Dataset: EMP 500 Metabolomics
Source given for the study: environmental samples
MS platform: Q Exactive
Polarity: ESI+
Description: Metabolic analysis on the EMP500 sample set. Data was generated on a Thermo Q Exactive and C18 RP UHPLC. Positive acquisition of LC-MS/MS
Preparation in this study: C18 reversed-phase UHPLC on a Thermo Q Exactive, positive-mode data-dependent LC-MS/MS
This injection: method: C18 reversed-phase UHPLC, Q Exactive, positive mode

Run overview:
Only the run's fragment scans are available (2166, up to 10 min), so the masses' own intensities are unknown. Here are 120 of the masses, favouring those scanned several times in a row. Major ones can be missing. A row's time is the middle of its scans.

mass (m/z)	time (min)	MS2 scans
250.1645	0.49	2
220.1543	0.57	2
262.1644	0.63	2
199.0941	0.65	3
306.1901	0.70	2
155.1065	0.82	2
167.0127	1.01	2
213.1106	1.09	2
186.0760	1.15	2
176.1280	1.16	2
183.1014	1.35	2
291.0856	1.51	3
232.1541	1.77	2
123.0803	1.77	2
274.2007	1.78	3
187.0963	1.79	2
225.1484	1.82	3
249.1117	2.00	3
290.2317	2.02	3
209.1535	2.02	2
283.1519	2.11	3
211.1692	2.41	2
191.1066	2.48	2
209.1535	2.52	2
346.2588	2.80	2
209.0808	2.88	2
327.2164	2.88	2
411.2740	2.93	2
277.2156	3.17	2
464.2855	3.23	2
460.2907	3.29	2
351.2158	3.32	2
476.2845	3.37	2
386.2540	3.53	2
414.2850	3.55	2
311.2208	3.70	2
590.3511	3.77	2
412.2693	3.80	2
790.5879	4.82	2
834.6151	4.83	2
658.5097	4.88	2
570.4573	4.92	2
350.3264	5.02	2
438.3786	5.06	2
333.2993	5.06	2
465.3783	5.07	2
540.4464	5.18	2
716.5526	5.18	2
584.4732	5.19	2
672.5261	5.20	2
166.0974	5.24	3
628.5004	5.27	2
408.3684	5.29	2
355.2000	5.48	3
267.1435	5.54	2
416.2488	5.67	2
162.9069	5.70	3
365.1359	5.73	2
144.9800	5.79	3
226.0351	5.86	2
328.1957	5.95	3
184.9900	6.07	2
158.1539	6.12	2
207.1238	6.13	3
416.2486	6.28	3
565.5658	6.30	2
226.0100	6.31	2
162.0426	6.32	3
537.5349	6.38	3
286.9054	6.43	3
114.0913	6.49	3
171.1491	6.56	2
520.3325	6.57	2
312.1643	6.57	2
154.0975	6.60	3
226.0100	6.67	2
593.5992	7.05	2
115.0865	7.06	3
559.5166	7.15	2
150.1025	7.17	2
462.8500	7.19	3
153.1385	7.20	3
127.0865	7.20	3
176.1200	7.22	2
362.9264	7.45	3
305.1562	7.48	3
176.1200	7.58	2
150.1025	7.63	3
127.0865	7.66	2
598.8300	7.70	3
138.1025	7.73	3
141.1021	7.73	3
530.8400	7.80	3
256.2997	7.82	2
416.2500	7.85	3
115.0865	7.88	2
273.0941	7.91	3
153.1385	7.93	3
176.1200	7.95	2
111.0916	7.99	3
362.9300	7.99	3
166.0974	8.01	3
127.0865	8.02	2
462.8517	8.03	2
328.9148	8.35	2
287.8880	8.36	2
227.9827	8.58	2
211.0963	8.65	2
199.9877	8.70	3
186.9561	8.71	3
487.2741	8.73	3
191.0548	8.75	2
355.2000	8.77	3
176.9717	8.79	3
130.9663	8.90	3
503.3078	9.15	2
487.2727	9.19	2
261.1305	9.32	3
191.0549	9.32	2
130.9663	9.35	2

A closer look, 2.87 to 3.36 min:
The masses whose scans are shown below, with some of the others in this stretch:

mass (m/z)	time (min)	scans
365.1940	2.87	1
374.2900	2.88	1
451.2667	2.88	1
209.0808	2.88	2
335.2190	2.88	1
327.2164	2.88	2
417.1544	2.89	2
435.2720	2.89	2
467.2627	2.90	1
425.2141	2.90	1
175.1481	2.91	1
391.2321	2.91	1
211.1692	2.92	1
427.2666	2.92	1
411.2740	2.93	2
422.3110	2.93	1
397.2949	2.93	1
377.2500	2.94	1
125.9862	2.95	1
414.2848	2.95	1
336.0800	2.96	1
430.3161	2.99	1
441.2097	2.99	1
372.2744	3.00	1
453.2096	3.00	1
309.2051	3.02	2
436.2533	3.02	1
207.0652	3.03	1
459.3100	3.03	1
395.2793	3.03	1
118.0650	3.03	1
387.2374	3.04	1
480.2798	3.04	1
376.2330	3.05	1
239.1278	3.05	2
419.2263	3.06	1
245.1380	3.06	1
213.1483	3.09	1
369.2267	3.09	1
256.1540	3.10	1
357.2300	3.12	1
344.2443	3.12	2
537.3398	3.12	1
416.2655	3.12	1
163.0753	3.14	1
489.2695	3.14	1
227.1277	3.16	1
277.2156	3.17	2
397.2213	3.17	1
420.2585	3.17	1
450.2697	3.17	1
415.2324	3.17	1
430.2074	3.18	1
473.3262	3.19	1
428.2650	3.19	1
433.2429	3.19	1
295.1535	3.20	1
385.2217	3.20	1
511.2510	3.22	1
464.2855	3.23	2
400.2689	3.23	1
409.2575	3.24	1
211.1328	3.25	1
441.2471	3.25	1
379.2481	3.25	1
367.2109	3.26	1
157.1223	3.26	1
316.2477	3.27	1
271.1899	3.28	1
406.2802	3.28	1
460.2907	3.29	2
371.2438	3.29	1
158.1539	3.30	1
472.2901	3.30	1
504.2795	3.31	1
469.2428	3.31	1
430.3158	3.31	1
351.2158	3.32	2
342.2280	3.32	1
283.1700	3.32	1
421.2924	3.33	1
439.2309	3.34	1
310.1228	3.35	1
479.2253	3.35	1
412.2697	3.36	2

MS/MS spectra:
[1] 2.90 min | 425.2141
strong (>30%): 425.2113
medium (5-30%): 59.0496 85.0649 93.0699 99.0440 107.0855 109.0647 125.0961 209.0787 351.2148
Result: Precursor loses C2H2O3 to 351.2148. Low-mass fragments fit 125.0961 C8H13O+, 109.0647 C7H9O+, 107.0855 C8H11+, 99.0440 C5H7O2+, 93.0699 C7H9+, 85.0649 C5H9O+, 59.0496 C3H7O+. Ranked ion formulas (unconfirmed): C20H34NaO8+ 0.15; C26H33O3S+ 0.12. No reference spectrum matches.

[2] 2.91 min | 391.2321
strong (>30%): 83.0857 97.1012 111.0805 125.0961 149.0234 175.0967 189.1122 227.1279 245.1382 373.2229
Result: Tentative composition C19H35O8+.
Peaks:
  m/z 83.0857 C6H11+
  m/z 97.1012 C7H13+
  m/z 111.0805 C7H11O+
  m/z 125.0961 C8H13O+
  m/z 149.0234 C8H5O3+
  m/z 175.0967 C8H15O4+
  m/z 189.1122 C9H17O4+
  m/z 227.1279 C12H19O4+ (loss of C7H16O4)
  m/z 245.1382 C12H21O5+ (loss of C7H14O3)
  m/z 373.2229 C19H33O7+ (loss of H2O)

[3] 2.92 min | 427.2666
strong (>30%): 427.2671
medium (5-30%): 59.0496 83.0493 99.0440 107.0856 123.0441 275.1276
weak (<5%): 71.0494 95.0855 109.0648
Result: Low-mass fragments fit 123.0441 C7H7O2+, 109.0648 C7H9O+, 107.0856 C8H11+, 99.0440 C5H7O2+, 95.0855 C7H11+, 83.0493 C5H7O+, 71.0494 C4H7O+, 59.0496 C3H7O+. Ranked ion formulas (unconfirmed): C23H39O7+ 0.15; C21H40NaO7+ 0.12. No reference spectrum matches.

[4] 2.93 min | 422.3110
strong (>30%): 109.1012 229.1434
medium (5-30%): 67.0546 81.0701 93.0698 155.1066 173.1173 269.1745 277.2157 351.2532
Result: Likely the lipid MG 18:1;O3 (C21H40O7, [M+NH4]+). (p = 0.72).
Peaks:
  m/z 67.0546 C5H7+
  m/z 81.0701 C6H9+
  m/z 93.0698 C7H9+
  m/z 109.1012 C8H13+
  m/z 155.1066 C9H15O2+
  m/z 173.1173 C9H17O3+
  m/z 229.1434 C12H21O4+
  m/z 277.2157 C18H29O2+
  m/z 351.2532 C21H35O4+

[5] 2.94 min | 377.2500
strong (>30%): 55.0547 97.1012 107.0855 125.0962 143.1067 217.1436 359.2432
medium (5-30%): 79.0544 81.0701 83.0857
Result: Low-mass fragments fit 143.1067 C8H15O2+, 125.0962 C8H13O+, 107.0855 C8H11+, 97.1012 C7H13+, 83.0857 C6H11+, 81.0701 C6H9+, 79.0544 C6H7+, 55.0547 C4H7+. No confident formula. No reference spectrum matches.

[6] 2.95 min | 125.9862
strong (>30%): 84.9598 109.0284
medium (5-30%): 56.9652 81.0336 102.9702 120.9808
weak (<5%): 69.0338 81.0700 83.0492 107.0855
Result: Likely inorganic or metal-containing ion. (p = 0.80)

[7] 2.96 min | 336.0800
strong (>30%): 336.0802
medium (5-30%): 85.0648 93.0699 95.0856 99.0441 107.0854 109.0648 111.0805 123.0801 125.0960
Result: Low-mass fragments fit 125.0960 C8H13O+, 111.0805 C7H11O+, 109.0648 C7H9O+, 107.0854 C8H11+, 99.0441 C5H7O2+, 95.0856 C7H11+, 93.0699 C7H9+, 85.0648 C5H9O+. No confident formula. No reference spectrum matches.

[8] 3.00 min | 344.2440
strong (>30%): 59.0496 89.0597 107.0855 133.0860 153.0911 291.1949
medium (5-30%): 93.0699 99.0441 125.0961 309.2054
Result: C18H34NO5+; most likely C18H30O5 as [M+NH4]+. No structure assigned. (p = 0.78).
Peaks:
  m/z 59.0496 C3H7O+
  m/z 93.0699 C7H9+
  m/z 99.0441 C5H7O2+
  m/z 107.0855 C8H11+
  m/z 125.0961 C8H13O+
  m/z 153.0911 C9H13O2+ (loss of C9H21NO3)
  m/z 291.1949 C18H27O3+ (loss of 2 H2O + NH3)
  m/z 309.2054 C18H29O4+ (loss of H2O + NH3)

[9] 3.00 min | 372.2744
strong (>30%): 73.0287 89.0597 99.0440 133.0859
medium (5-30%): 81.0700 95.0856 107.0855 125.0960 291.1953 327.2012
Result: C20H38NO5+; most likely C20H34O5 as [M+NH4]+. No structure assigned. (p = 0.80).
Peaks:
  m/z 73.0287 C3H5O2+
  m/z 81.0700 C6H9+
  m/z 95.0856 C7H11+
  m/z 99.0440 C5H7O2+
  m/z 107.0855 C8H11+
  m/z 125.0960 C8H13O+
  m/z 291.1953 C18H27O3+

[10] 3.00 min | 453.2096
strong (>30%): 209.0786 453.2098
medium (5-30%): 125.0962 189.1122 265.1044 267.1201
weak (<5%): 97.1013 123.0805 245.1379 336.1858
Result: C21H34NaO9+; most likely C21H34O9 as [M+Na]+. No structure assigned. (p = 0.89).
Peaks:
  m/z 97.1013 C7H13+
  m/z 123.0805 C8H11O+
  m/z 125.0962 C8H13O+
  m/z 189.1122 C9H17O4+
  m/z 209.0786 C9H14NaO4+
  m/z 245.1379 C12H21O5+
  m/z 265.1044 C12H18NaO5+ (loss of C9H16O4)
  m/z 267.1201 C12H20NaO5+ (loss of C9H14O4)
  m/z 453.2098 precursor

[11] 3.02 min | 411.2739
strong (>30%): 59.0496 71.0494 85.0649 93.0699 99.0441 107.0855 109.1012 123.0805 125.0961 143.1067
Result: C23H39O6+; most likely C23H38O6 as [M+H]+. No structure assigned. (p = 0.90).
Peaks:
  m/z 59.0496 C3H7O+
  m/z 71.0494 C4H7O+
  m/z 85.0649 C5H9O+
  m/z 93.0699 C7H9+
  m/z 99.0441 C5H7O2+
  m/z 107.0855 C8H11+
  m/z 109.1012 C8H13+
  m/z 123.0805 C8H11O+
  m/z 125.0961 C8H13O+
  m/z 143.1067 C8H15O2+

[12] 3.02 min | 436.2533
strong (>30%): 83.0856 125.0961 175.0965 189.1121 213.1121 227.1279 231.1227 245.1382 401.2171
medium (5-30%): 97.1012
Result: Tentative composition C20H38NO9+.
Peaks:
  m/z 83.0856 C6H11+
  m/z 97.1012 C7H13+
  m/z 125.0961 C8H13O+
  m/z 175.0965 C8H15O4+
  m/z 189.1121 C9H17O4+
  m/z 213.1121 C11H17O4+
  m/z 227.1279 C12H19O4+
  m/z 231.1227 C11H19O5+
  m/z 245.1382 C12H21O5+ (loss of C8H17NO4)
  m/z 401.2171 C20H33O8+ (loss of H2O + NH3)

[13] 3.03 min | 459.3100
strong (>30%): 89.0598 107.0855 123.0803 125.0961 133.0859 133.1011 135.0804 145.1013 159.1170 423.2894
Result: C28H43O5+; most likely C28H42O5 as [M+H]+. No structure assigned. (p = 0.84).
Peaks:
  m/z 107.0855 C8H11+
  m/z 123.0803 C8H11O+
  m/z 125.0961 C8H13O+
  m/z 133.1011 C10H13+
  m/z 135.0804 C9H11O+
  m/z 145.1013 C11H13+
  m/z 159.1170 C12H15+
  m/z 423.2894 C28H39O3+ (loss of 2 H2O)
Possible structures for C28H42O5 [M+H]+ (probability):
  C=C(C)C=CC1OC2(CCC1C)CCC(C)C(CC=C(C)C=CC(O)C(C)C=CC(=O)O)O2: 0.08
  CC=CC1OC(C(O)C=CC=C(C)CC(C)C=C(C)C=CC2CCCC(=O)O2)CC(O)C1C (in silico): 0.05
  other: 0.87

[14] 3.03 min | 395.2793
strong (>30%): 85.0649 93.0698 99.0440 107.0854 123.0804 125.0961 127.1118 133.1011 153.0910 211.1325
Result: Tentative composition C23H39O5+. (p = 0.77).
Peaks:
  m/z 85.0649 C5H9O+
  m/z 93.0698 C7H9+
  m/z 99.0440 C5H7O2+
  m/z 107.0854 C8H11+
  m/z 123.0804 C8H11O+
  m/z 125.0961 C8H13O+
  m/z 127.1118 C8H15O+
  m/z 133.1011 C10H13+
  m/z 153.0910 C9H13O2+
  m/z 211.1325 C12H19O3+ (loss of C11H20O2)

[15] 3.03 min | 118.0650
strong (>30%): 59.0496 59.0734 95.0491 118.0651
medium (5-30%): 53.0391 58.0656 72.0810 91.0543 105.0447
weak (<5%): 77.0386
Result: The ion is C8H8N+. This scan alone may not settle the call.

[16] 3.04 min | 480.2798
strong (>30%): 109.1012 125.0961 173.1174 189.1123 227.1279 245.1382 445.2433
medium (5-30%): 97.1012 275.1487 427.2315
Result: Tentative composition C22H42NO10+.
Peaks:
  m/z 97.1012 C7H13+
  m/z 109.1012 C8H13+
  m/z 125.0961 C8H13O+
  m/z 173.1174 C9H17O3+
  m/z 189.1123 C9H17O4+
  m/z 227.1279 C12H19O4+
  m/z 245.1382 C12H21O5+
  m/z 275.1487 C13H23O6+
  m/z 427.2315 C22H35O8+ (loss of 2 H2O + NH3)
  m/z 445.2433 C22H37O9+ (loss of H2O + NH3)

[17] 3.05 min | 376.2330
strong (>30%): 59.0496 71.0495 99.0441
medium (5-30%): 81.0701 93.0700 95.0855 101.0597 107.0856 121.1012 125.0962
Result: C18H34NO7+; most likely C18H30O7 as [M+NH4]+. No structure assigned. (p = 0.87).
Peaks:
  m/z 59.0496 C3H7O+
  m/z 71.0495 C4H7O+
  m/z 81.0701 C6H9+
  m/z 93.0700 C7H9+
  m/z 95.0855 C7H11+
  m/z 99.0441 C5H7O2+
  m/z 101.0597 C5H9O2+
  m/z 107.0856 C8H11+
  m/z 121.1012 C9H13+
  m/z 125.0962 C8H13O+

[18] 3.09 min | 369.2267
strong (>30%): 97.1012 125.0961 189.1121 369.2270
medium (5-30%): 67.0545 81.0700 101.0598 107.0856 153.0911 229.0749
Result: The ion is C20H33O6+. (p = 1.00).
Peaks:
  m/z 67.0545 C5H7+
  m/z 81.0700 C6H9+
  m/z 97.1012 C7H13+
  m/z 101.0598 C5H9O2+
  m/z 107.0856 C8H11+
  m/z 125.0961 C8H13O+
  m/z 153.0911 C9H13O2+
  m/z 189.1121 C9H17O4+ (loss of C11H16O2)
  m/z 369.2270 precursor

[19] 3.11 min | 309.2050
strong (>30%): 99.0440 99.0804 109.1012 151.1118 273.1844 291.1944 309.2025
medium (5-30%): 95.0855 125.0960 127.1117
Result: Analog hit: FA 18:3;O2 | [M+H-H2O]+ | delta +15.9949 | +O. Ion formula C18H29O4+. The formula is firmer than the structure.
Peaks:
  m/z 95.0855 C7H11+
  m/z 99.0440 C5H7O2+
  m/z 99.0804 C6H11O+
  m/z 109.1012 C8H13+
  m/z 125.0960 C8H13O+ (loss of C10H16O3)
  m/z 151.1118 C10H15O+ (loss of C8H14O3)
  m/z 291.1944 C18H27O3+ (loss of H2O)
  m/z 309.2025 precursor

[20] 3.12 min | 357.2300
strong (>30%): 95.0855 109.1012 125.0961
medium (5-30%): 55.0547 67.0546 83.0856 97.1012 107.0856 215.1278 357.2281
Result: Low-mass fragments fit 125.0961 C8H13O+, 109.1012 C8H13+, 107.0856 C8H11+, 97.1012 C7H13+, 95.0855 C7H11+, 83.0856 C6H11+, 67.0546 C5H7+, 55.0547 C4H7+. Ranked ion formulas (unconfirmed): C18H34N2O3P+ 0.19. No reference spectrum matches.

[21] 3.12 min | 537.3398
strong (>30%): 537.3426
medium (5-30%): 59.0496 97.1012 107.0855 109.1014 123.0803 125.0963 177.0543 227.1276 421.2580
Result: Low-mass fragments fit 125.0963 C8H13O+, 123.0803 C8H11O+, 109.1014 C8H13+, 107.0855 C8H11+, 97.1012 C7H13+, 59.0496 C3H7O+. Ranked ion formulas (unconfirmed): C30H49O8+ 0.21. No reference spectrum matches.

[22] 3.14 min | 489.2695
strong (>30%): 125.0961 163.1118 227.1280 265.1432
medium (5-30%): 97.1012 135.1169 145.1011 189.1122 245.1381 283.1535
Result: The ion is C24H41O10+. (p = 0.98).
Peaks:
  m/z 97.1012 C7H13+
  m/z 125.0961 C8H13O+
  m/z 135.1169 C10H15+
  m/z 145.1011 C11H13+
  m/z 163.1118 C11H15O+
  m/z 189.1122 C9H17O4+
  m/z 227.1280 C12H19O4+
  m/z 245.1381 C12H21O5+
  m/z 265.1432 C15H21O4+
  m/z 283.1535 C15H23O5+

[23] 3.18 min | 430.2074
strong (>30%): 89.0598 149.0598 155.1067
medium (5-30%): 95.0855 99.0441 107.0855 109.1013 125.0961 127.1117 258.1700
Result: The ion is C20H32NO9+. (p = 0.94). Likely class: Benzene and substituted derivatives.
Peaks:
  m/z 89.0598 C4H9O2+
  m/z 95.0855 C7H11+
  m/z 99.0441 C5H7O2+
  m/z 107.0855 C8H11+
  m/z 109.1013 C8H13+
  m/z 125.0961 C8H13O+
  m/z 127.1117 C8H15O+
  m/z 149.0598 C9H9O2+
  m/z 155.1067 C9H15O2+
  m/z 258.1700 C13H24NO4+ (loss of C7H8O5)

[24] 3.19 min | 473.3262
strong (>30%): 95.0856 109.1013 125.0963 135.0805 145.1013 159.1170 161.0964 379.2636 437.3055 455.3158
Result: The ion is C29H45O5+. (p = 1.00).
Peaks:
  m/z 95.0856 C7H11+
  m/z 109.1013 C8H13+
  m/z 125.0963 C8H13O+
  m/z 135.0805 C9H11O+
  m/z 145.1013 C11H13+
  m/z 159.1170 C12H15+
  m/z 161.0964 C11H13O+
  m/z 379.2636 C26H35O2+
  m/z 437.3055 C29H41O3+ (loss of 2 H2O)
  m/z 455.3158 C29H43O4+ (loss of H2O)

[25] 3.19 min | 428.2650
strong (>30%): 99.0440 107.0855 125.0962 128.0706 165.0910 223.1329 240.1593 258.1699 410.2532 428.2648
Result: Tentative composition C22H38NO7+. (p = 0.60).
Peaks:
  m/z 99.0440 C5H7O2+
  m/z 107.0855 C8H11+
  m/z 125.0962 C8H13O+
  m/z 165.0910 C10H13O2+
  m/z 223.1329 C13H19O3+
  m/z 240.1593 C13H22NO3+ (loss of C9H16O4)
  m/z 258.1699 C13H24NO4+ (loss of C9H14O3)
  m/z 410.2532 C22H36NO6+ (loss of H2O)
  m/z 428.2648 precursor

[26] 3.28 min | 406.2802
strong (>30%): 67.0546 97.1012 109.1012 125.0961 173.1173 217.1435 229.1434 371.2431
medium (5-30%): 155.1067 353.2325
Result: Precursor loses H2O + NH3 to 371.2431. Ranked ion formulas (unconfirmed): C20H40NO7+ 0.82. If right, neutral C20H36O7, [M+NH4]+. Under C20H40NO7+: assigned ions: 371.2431 C20H35O6+, 353.2325 C20H33O5+, 229.1434 C12H21O4+, 217.1435 C11H21O4+, 173.1173 C9H17O3+, 155.1067 C9H15O2+, 125.0961 C8H13O+, 109.1012 C8H13+, 97.1012 C7H13+, 67.0546 C5H7+. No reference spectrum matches.

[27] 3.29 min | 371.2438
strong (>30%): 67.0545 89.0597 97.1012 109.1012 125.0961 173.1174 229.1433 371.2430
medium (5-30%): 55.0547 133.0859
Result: Tentative composition C20H35O6+. This scan alone may not settle the call. (p = 0.70).
Peaks:
  m/z 55.0547 C4H7+
  m/z 67.0545 C5H7+
  m/z 89.0597 C4H9O2+
  m/z 97.1012 C7H13+
  m/z 109.1012 C8H13+
  m/z 125.0961 C8H13O+
  m/z 133.0859 C6H13O3+
  m/z 173.1174 C9H17O3+ (loss of C11H18O3)
  m/z 229.1433 C12H21O4+ (loss of C8H14O2)
  m/z 371.2430 precursor

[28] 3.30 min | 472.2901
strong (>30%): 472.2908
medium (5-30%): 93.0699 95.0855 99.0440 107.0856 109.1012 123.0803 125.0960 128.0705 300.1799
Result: The ion is C24H42NO8+. (p = 0.96).
Peaks:
  m/z 93.0699 C7H9+
  m/z 95.0855 C7H11+
  m/z 99.0440 C5H7O2+
  m/z 107.0856 C8H11+
  m/z 109.1012 C8H13+
  m/z 123.0803 C8H11O+
  m/z 125.0960 C8H13O+
  m/z 128.0705 C6H10NO2+
  m/z 300.1799 C15H26NO5+ (loss of C9H16O3)
  m/z 472.2908 precursor

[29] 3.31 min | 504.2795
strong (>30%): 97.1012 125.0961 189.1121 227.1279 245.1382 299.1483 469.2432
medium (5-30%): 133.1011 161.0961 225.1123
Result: Precursor loses H2O + NH3 to 469.2432. Ranked ion formulas (unconfirmed): C24H42NO10+ 0.81. If right, neutral C24H38O10, [M+NH4]+. Under C24H42NO10+: fragments: 469.2432 C24H37O9+, 299.1483 C15H23O6+, 245.1382 C12H21O5+, 227.1279 C12H19O4+, 225.1123 C12H17O4+, 189.1121 C9H17O4+, 161.0961 C11H13O+, 133.1011 C10H13+, 125.0961 C8H13O+, 97.1012 C7H13+. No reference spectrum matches.

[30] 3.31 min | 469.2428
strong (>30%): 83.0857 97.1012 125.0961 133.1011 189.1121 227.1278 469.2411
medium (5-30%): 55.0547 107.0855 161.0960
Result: Tentative composition C22H38NaO9+.
Peaks:
  m/z 55.0547 C4H7+
  m/z 83.0857 C6H11+
  m/z 97.1012 C7H13+
  m/z 107.0855 C8H11+
  m/z 125.0961 C8H13O+
  m/z 133.1011 C10H13+
  m/z 161.0960 C11H13O+
  m/z 189.1121 C9H17O4+
  m/z 227.1278 C12H19O4+
  m/z 469.2411 precursor

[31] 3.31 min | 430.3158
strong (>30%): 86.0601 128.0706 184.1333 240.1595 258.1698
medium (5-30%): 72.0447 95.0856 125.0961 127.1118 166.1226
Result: Tentative composition C23H44NO6+. (p = 0.63).
Peaks:
  m/z 72.0447 C3H6NO+
  m/z 86.0601 C4H8NO+
  m/z 95.0856 C7H11+
  m/z 125.0961 C8H13O+
  m/z 127.1118 C8H15O+
  m/z 128.0706 C6H10NO2+
  m/z 166.1226 C10H16NO+
  m/z 184.1333 C10H18NO2+
  m/z 240.1595 C13H22NO3+ (loss of C10H22O3)
  m/z 258.1698 C13H24NO4+ (loss of C10H20O2)

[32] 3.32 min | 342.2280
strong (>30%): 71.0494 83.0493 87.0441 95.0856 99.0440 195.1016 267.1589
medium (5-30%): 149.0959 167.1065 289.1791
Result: C18H32NO5+; most likely C18H28O5 as [M+NH4]+. No structure assigned. This scan alone may not settle the call. (p = 0.86).
Peaks:
  m/z 71.0494 C4H7O+
  m/z 83.0493 C5H7O+
  m/z 87.0441 C4H7O2+
  m/z 95.0856 C7H11+
  m/z 99.0440 C5H7O2+
  m/z 149.0959 C10H13O+ (loss of C8H19NO4)
  m/z 167.1065 C10H15O2+ (loss of C8H17NO3)
  m/z 195.1016 C11H15O3+ (loss of C7H17NO2)
  m/z 267.1589 C15H23O4+ (loss of C3H9NO)
  m/z 289.1791 C18H25O3+ (loss of 2 H2O + NH3)

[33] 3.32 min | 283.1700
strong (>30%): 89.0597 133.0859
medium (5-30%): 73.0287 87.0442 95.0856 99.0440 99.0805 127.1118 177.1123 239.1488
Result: Low-mass fragments fit 133.0859 C6H13O3+, 99.0805 C6H11O+, 99.0440 C5H7O2+, 95.0856 C7H11+, 89.0597 C4H9O2+, 87.0442 C4H7O2+, 73.0287 C3H5O2+. No confident formula. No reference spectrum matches.

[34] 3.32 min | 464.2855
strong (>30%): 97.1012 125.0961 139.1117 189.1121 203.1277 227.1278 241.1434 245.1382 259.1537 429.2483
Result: Tentative composition C22H42NO9+.
Peaks:
  m/z 97.1012 C7H13+
  m/z 125.0961 C8H13O+
  m/z 139.1117 C9H15O+
  m/z 189.1121 C9H17O4+
  m/z 203.1277 C10H19O4+
  m/z 227.1278 C12H19O4+
  m/z 241.1434 C13H21O4+
  m/z 245.1382 C12H21O5+
  m/z 259.1537 C13H23O5+
  m/z 429.2483 C22H37O8+ (loss of H2O + NH3)

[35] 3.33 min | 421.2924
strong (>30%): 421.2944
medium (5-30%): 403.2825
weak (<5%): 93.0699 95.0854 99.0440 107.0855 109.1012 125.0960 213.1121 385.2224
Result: Precursor loses H2O to 403.2825. Ranked ion formulas (unconfirmed): C25H41O5+ 0.71; C23H42NaO5+ 0.20. Under C25H41O5+: fragments: 403.2825 C25H39O4+, 213.1121 C11H17O4+, 125.0960 C8H13O+, 109.1012 C8H13+, 107.0855 C8H11+, 99.0440 C5H7O2+, 95.0854 C7H11+, 93.0699 C7H9+. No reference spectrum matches.

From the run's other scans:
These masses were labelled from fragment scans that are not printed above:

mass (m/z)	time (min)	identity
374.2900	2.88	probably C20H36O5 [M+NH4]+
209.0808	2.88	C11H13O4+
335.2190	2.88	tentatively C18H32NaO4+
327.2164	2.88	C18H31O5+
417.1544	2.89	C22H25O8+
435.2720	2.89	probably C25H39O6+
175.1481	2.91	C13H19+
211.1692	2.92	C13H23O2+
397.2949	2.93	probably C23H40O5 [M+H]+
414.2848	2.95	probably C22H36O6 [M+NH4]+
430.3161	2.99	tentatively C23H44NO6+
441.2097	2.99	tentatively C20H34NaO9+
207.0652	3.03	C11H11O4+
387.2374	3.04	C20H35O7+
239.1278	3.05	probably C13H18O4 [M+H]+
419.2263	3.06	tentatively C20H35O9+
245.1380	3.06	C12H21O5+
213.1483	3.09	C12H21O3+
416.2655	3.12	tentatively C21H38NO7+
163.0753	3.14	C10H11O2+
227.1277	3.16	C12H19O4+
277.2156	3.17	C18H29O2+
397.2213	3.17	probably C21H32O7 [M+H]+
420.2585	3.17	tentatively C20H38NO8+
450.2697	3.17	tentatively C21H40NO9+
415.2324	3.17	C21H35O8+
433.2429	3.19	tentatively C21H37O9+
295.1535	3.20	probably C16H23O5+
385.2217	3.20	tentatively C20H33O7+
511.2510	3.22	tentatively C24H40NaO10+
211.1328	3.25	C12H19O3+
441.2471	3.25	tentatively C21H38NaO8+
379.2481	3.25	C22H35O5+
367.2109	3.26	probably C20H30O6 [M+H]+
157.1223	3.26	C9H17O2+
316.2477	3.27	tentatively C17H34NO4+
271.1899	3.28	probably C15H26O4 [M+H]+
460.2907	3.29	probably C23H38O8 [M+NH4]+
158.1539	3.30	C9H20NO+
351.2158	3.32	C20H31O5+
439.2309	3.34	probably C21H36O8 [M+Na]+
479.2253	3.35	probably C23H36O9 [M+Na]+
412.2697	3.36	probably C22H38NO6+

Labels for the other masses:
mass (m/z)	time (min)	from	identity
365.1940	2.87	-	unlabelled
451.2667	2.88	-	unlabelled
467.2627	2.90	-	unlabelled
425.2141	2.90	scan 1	unlabelled
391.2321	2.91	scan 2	tentatively C19H35O8+
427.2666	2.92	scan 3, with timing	probably [M+Na]+ of the molecule that gives 422.3110 (likely MG 18:1;O3)
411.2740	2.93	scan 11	probably C23H38O6 [M+H]+
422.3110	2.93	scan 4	likely MG 18:1;O3, C21H40O7 [M+NH4]+
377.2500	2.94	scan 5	unlabelled
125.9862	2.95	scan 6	probably an inorganic or metal-containing ion
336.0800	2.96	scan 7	unlabelled
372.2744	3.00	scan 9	probably C20H34O5 [M+NH4]+
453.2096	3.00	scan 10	probably C21H34O9 [M+Na]+
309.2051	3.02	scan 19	C18H29O4+
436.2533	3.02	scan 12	tentatively C20H38NO9+
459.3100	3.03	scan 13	probably C28H42O5 [M+H]+
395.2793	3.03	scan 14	tentatively C23H39O5+
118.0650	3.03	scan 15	probably C8H8N+
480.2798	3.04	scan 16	tentatively C22H42NO10+
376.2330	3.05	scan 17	probably C18H30O7 [M+NH4]+
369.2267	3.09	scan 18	C20H33O6+
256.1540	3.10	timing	probably [M+NH4]+ of the molecule that gives 239.1278 (C13H18O4)
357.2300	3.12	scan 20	unlabelled
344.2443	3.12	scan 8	probably C18H30O5 [M+NH4]+
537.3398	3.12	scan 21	unlabelled
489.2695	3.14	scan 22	C24H41O10+
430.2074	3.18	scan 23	C20H32NO9+
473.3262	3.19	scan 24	C29H45O5+
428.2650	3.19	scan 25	tentatively C22H38NO7+
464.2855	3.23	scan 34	tentatively C22H42NO9+
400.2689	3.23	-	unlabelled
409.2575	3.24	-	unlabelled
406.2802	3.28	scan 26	unlabelled
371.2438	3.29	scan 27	tentatively C20H35O6+
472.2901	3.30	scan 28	C24H42NO8+
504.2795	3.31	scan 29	unlabelled
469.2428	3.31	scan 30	tentatively C22H38NaO9+
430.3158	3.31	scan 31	tentatively C23H44NO6+
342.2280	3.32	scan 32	probably C18H28O5 [M+NH4]+
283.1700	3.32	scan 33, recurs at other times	unlabelled (perhaps background, or a peak's tail)
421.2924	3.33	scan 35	unlabelled
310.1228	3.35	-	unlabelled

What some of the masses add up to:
- At 2.93 min, 2 masses probably come from one molecule, likely MG 18:1;O3 (C21H40O7): 422.3110 [M+NH4]+ and 427.2666 [M+Na]+.
- At 3.05 min, 2 masses probably come from one molecule, C13H18O4: 239.1278 [M+H]+ and 256.1540 [M+NH4]+.